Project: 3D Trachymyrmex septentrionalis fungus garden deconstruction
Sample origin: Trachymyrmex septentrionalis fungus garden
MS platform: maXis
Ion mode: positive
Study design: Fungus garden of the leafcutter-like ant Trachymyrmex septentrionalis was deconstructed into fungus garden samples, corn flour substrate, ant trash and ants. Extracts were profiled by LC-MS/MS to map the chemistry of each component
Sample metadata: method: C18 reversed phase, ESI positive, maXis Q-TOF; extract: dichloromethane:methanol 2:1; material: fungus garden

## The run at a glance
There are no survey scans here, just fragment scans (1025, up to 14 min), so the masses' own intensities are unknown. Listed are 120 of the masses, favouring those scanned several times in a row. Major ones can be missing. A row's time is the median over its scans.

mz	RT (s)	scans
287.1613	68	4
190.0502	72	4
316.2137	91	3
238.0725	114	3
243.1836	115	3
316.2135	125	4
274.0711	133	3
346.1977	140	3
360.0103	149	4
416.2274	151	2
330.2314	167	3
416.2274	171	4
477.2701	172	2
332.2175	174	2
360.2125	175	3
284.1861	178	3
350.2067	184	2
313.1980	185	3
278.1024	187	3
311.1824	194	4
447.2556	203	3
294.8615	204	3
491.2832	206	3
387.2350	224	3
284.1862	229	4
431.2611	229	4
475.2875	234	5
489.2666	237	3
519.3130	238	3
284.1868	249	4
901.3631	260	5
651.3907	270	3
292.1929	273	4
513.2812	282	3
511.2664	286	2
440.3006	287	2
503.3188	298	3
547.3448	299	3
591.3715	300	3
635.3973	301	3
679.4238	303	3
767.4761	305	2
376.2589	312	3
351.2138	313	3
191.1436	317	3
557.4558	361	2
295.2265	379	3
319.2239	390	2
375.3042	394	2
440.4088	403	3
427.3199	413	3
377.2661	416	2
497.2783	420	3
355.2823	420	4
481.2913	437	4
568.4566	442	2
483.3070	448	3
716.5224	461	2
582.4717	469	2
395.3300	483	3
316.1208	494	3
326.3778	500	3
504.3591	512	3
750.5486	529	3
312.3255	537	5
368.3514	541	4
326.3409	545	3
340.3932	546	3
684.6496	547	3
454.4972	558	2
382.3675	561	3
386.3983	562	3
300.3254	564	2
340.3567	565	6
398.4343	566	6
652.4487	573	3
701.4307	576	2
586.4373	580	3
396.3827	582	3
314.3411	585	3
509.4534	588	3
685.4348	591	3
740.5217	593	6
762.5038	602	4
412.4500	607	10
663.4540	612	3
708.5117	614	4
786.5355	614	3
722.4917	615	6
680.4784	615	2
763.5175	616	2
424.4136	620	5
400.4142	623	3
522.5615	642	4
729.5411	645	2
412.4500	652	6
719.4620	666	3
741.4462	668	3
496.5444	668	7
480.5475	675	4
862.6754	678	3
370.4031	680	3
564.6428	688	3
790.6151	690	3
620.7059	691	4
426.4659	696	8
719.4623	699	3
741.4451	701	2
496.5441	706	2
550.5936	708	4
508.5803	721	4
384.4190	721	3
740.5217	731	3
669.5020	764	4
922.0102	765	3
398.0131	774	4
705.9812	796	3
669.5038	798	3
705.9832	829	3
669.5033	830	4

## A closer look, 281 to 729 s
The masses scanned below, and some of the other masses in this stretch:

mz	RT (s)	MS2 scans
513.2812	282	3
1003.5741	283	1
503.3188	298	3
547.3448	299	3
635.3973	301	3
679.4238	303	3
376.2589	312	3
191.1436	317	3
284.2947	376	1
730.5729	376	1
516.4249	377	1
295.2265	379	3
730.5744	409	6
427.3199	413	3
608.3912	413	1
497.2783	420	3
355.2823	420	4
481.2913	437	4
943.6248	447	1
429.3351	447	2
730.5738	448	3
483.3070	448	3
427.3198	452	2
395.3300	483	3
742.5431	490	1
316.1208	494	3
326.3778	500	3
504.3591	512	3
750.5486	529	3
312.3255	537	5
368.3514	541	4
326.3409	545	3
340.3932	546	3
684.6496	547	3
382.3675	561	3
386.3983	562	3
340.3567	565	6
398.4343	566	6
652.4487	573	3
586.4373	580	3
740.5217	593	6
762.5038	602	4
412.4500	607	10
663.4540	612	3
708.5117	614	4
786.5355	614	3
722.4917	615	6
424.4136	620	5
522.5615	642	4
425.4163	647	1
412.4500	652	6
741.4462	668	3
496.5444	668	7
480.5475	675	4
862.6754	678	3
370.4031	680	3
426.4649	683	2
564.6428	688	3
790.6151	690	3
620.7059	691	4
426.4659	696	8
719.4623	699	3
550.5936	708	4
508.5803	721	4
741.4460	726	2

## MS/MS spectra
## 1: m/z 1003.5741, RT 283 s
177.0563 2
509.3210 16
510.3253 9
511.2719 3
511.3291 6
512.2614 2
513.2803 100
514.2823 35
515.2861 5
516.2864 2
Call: Best ion formula, uncertain: C56H84NaO14+. (p = 0.67)

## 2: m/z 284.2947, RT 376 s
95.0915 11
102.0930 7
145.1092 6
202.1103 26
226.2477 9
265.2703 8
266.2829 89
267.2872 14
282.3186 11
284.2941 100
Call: Ion formula C18H38NO+; adduct and structure open. This scan alone may not settle the call.

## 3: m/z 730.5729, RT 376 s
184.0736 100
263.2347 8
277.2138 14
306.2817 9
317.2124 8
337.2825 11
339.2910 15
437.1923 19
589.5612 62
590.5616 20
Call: Best ion formula, uncertain: C41H81NO7P+. (p = 0.84). Class: Glycerophospholipids.
Assigned peaks:
  m/z 589.5612 C39H73O3+
  m/z 339.2910 C21H39O3+
  m/z 317.2124 C20H29O3+
  m/z 306.2817 C20H36NO+
  m/z 184.0736 C5H15NO4P+

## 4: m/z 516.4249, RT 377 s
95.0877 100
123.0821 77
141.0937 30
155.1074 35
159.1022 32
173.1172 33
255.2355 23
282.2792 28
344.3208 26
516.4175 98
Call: Unknown.

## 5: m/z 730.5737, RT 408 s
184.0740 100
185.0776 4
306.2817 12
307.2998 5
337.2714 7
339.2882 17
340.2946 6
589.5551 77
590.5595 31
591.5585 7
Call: Ion formula C41H81NO7P+; adduct and structure open. (p = 0.99).
Assigned peaks:
  m/z 589.5551 C39H73O3+
  m/z 339.2882 C21H39O3+
  m/z 307.2998 C21H39O+
  m/z 306.2817 C20H36NO+
  m/z 184.0740 C5H15NO4P+

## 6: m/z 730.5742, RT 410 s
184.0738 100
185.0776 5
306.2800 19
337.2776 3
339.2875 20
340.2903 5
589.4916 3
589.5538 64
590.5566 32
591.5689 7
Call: Ion formula C41H81NO7P+; adduct and structure open. (p = 0.99). Class: Glycerophospholipids.
Assigned peaks:
  m/z 589.5538 C39H73O3+
  m/z 306.2800 C20H36NO+
  m/z 184.0738 C5H15NO4P+

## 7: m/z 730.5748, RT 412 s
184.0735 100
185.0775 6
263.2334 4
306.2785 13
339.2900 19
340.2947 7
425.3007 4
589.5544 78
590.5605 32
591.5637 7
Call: Ion formula C41H81NO7P+; adduct and structure open. (p = 0.99).
Assigned peaks:
  m/z 589.5544 C39H73O3+
  m/z 339.2900 C21H39O3+
  m/z 306.2785 C20H36NO+
  m/z 184.0735 C5H15NO4P+

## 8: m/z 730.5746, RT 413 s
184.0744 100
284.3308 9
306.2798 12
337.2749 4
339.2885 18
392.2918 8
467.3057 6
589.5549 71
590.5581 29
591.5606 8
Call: Ion formula C41H81NO7P+; adduct and structure open. (p = 0.99).
Assigned peaks:
  m/z 589.5549 C39H73O3+
  m/z 392.2918 C20H43NO4P+
  m/z 339.2885 C21H39O3+
  m/z 337.2749 C21H37O3+
  m/z 306.2798 C20H36NO+
  m/z 284.3308 C19H42N+
  m/z 184.0744 C5H15NO4P+

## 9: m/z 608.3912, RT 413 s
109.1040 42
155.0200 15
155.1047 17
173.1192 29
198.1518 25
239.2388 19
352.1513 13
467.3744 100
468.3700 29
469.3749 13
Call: Tentatively the lipid PE 25:1;O (C30H58NO9P, [M+H]+). (p = 0.66).
Assigned peaks:
  m/z 468.3700 C27H50NO5+
  m/z 467.3744 C28H51O5+
  m/z 352.1513 C14H27NO7P+
  m/z 239.2388 C16H31O+

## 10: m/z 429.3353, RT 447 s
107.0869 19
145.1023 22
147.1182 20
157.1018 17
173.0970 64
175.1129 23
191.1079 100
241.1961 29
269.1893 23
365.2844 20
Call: Ion formula C28H45O3+; adduct and structure open. (p = 1.00).
Assigned peaks:
  m/z 365.2844 C26H37O+
  m/z 269.1893 C19H25O+
  m/z 241.1961 C18H25+
  m/z 191.1079 C12H15O2+
  m/z 175.1129 C12H15O+
  m/z 173.0970 C12H13O+
  m/z 157.1018 C12H13+
  m/z 147.1182 C11H15+
  m/z 145.1023 C11H13+
  m/z 107.0869 C8H11+

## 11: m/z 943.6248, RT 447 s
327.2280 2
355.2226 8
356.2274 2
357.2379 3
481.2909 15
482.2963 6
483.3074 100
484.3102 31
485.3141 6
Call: Best ion formula, uncertain: C56H88NaO10+. (p = 0.84)

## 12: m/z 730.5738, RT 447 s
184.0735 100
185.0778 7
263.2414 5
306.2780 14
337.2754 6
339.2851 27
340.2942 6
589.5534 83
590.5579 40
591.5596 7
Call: Ion formula C41H81NO7P+; adduct and structure open. (p = 0.99).
Assigned peaks:
  m/z 337.2754 C21H37O3+
  m/z 184.0735 C5H15NO4P+

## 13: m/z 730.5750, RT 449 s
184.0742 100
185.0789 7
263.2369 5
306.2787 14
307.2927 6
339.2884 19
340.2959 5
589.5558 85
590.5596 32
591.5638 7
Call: Ion formula C41H81NO7P+; adduct and structure open. (p = 0.99).
Assigned peaks:
  m/z 589.5558 C39H73O3+
  m/z 339.2884 C21H39O3+
  m/z 306.2787 C20H36NO+
  m/z 263.2369 C18H31O+
  m/z 184.0742 C5H15NO4P+

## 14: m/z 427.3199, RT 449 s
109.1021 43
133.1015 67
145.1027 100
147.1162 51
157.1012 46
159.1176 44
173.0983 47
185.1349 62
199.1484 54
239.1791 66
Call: Ion formula C28H43O3+; adduct and structure open. (p = 0.98). Class: Steroids and steroid derivatives.
Assigned peaks:
  m/z 239.1791 C18H23+
  m/z 199.1484 C15H19+
  m/z 159.1176 C12H15+
  m/z 157.1012 C12H13+
  m/z 147.1162 C11H15+
  m/z 145.1027 C11H13+
  m/z 133.1015 C10H13+
  m/z 109.1021 C8H13+

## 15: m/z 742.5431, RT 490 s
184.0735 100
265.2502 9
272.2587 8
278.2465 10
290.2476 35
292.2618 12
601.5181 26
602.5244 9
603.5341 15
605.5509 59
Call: Ion formula C41H77NO8P+; adduct and structure open. This scan alone may not settle the call. (p = 0.90).
Assigned peaks:
  m/z 605.5509 C39H73O4+
  m/z 603.5341 C39H71O4+
  m/z 601.5181 C39H69O4+
  m/z 290.2476 C19H32NO+
  m/z 272.2587 C16H34NO2+
  m/z 184.0735 C5H15NO4P+

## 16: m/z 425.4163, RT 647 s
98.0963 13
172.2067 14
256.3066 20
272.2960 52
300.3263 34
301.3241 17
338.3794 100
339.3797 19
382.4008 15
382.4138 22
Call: Losses from the precursor: HNCO to 382.4138. Fragments with one fitting formula: 172.2067 C11H26N+, 98.0963 C6H12N+.

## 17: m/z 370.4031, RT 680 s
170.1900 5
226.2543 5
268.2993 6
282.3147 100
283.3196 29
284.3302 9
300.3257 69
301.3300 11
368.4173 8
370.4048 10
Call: Best ion formula, uncertain: C24H52NO+. This scan alone may not settle the call. (p = 0.82).
Assigned peaks:
  m/z 370.4048 precursor
  m/z 300.3257 C19H42NO+ loss of C5H10
  m/z 282.3147 C19H40N+ loss of C5H12O
  m/z 268.2993 C18H38N+
  m/z 226.2543 C15H32N+
  m/z 170.1900 C11H24N+

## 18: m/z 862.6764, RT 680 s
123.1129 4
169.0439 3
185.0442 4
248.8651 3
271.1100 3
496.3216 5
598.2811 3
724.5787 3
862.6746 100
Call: Best ion formula, uncertain: C51H92NO9+.

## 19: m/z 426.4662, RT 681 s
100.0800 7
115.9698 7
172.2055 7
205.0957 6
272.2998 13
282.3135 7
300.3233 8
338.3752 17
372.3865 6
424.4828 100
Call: Best ion formula, uncertain: C28H60NO+. This scan alone may not settle the call. Much of the strong signal is not assigned to this ion.

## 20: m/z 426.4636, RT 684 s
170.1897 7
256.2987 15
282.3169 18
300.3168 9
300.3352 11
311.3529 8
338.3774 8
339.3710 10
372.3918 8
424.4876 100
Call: Best ion formula, uncertain: C28H60NO+. This scan alone may not settle the call. Much of the strong signal is not assigned to this ion.

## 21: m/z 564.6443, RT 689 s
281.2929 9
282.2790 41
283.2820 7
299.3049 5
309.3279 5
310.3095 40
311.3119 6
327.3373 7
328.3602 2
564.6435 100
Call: Best ion formula, uncertain: C39H82N+. This scan alone may not settle the call.

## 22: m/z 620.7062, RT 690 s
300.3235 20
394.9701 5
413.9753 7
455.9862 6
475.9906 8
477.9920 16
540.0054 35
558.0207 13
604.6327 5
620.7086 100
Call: Reads as inorganic or metal-containing ion. This scan alone may not settle the call. (p = 0.78)

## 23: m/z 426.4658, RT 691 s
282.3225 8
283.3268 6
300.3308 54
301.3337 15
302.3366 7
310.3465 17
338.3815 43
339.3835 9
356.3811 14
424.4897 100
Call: Ion formula C28H60NO+; adduct and structure open. This scan alone may not settle the call. Much of the strong signal is not assigned to this ion.

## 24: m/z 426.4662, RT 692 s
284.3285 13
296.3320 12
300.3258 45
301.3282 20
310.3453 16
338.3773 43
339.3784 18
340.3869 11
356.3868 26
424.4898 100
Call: Best ion formula, uncertain: C28H60NO+. This scan alone may not settle the call.

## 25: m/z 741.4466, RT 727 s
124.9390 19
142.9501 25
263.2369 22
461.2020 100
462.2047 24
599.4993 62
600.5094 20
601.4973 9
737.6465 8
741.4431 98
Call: No annotation.

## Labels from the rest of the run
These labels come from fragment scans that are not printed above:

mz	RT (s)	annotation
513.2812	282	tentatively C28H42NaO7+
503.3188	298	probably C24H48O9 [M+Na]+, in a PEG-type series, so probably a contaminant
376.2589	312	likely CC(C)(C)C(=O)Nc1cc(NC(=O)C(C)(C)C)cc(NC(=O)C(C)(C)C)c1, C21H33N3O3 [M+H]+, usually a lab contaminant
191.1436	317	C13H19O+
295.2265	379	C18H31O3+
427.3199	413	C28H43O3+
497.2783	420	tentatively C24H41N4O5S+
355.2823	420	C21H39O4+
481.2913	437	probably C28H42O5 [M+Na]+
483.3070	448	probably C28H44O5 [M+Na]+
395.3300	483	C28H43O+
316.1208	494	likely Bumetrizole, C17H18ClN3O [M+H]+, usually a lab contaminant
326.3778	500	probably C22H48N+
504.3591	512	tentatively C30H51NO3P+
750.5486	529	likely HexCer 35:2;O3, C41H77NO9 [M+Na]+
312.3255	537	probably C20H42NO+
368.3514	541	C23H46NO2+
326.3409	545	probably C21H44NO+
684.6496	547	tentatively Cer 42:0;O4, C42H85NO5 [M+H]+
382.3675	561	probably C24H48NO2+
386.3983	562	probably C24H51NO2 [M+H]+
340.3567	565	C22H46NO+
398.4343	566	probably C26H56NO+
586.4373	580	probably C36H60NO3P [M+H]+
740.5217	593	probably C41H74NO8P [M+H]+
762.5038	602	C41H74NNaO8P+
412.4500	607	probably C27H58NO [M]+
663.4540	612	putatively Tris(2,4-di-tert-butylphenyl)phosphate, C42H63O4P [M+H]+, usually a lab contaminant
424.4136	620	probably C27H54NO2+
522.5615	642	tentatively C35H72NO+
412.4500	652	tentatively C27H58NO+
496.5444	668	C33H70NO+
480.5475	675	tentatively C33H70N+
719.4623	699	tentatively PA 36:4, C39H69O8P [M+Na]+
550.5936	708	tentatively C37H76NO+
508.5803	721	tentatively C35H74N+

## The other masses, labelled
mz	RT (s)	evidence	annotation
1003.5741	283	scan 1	tentatively C56H84NaO14+
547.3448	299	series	likely a PEG-type polymer or detergent, in a series with steps of C2H4O
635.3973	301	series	likely a PEG-type polymer or detergent, in a series with steps of C2H4O
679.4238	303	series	likely a PEG-type polymer or detergent, in a series with steps of C2H4O
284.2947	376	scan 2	probably C18H38NO+
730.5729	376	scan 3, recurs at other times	tentatively C41H81NO7P+ (perhaps background, or a peak's tail)
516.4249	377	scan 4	not assigned
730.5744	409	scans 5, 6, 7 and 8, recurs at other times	C41H81NO7P+ (perhaps background, or a peak's tail)
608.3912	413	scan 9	tentatively PE 25:1;O, C30H58NO9P [M+H]+
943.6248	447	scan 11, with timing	probably [2M+Na]+ of the molecule that gives 483.3070 (C28H44O5)
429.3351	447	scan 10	C28H45O3+
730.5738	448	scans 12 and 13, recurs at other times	C41H81NO7P+ (perhaps background, or a peak's tail)
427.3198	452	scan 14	C28H43O3+
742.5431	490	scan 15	probably C41H77NO8P+
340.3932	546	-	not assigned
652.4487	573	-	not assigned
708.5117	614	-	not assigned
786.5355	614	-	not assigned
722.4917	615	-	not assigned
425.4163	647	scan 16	not assigned
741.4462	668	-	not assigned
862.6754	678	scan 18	tentatively C51H92NO9+
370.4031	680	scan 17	tentatively C24H52NO+
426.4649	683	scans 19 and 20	tentatively C28H60NO+ (the spectrum may be mixed)
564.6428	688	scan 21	tentatively C39H82N+
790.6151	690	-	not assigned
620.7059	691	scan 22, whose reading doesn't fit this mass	not assigned
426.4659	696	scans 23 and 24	probably C28H60NO+ (the spectrum may be mixed)
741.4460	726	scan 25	not assigned

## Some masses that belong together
- At 448 s, 2 masses probably come from one molecule, C28H44O5: 483.3070 [M+Na]+ and 943.6248 [2M+Na]+.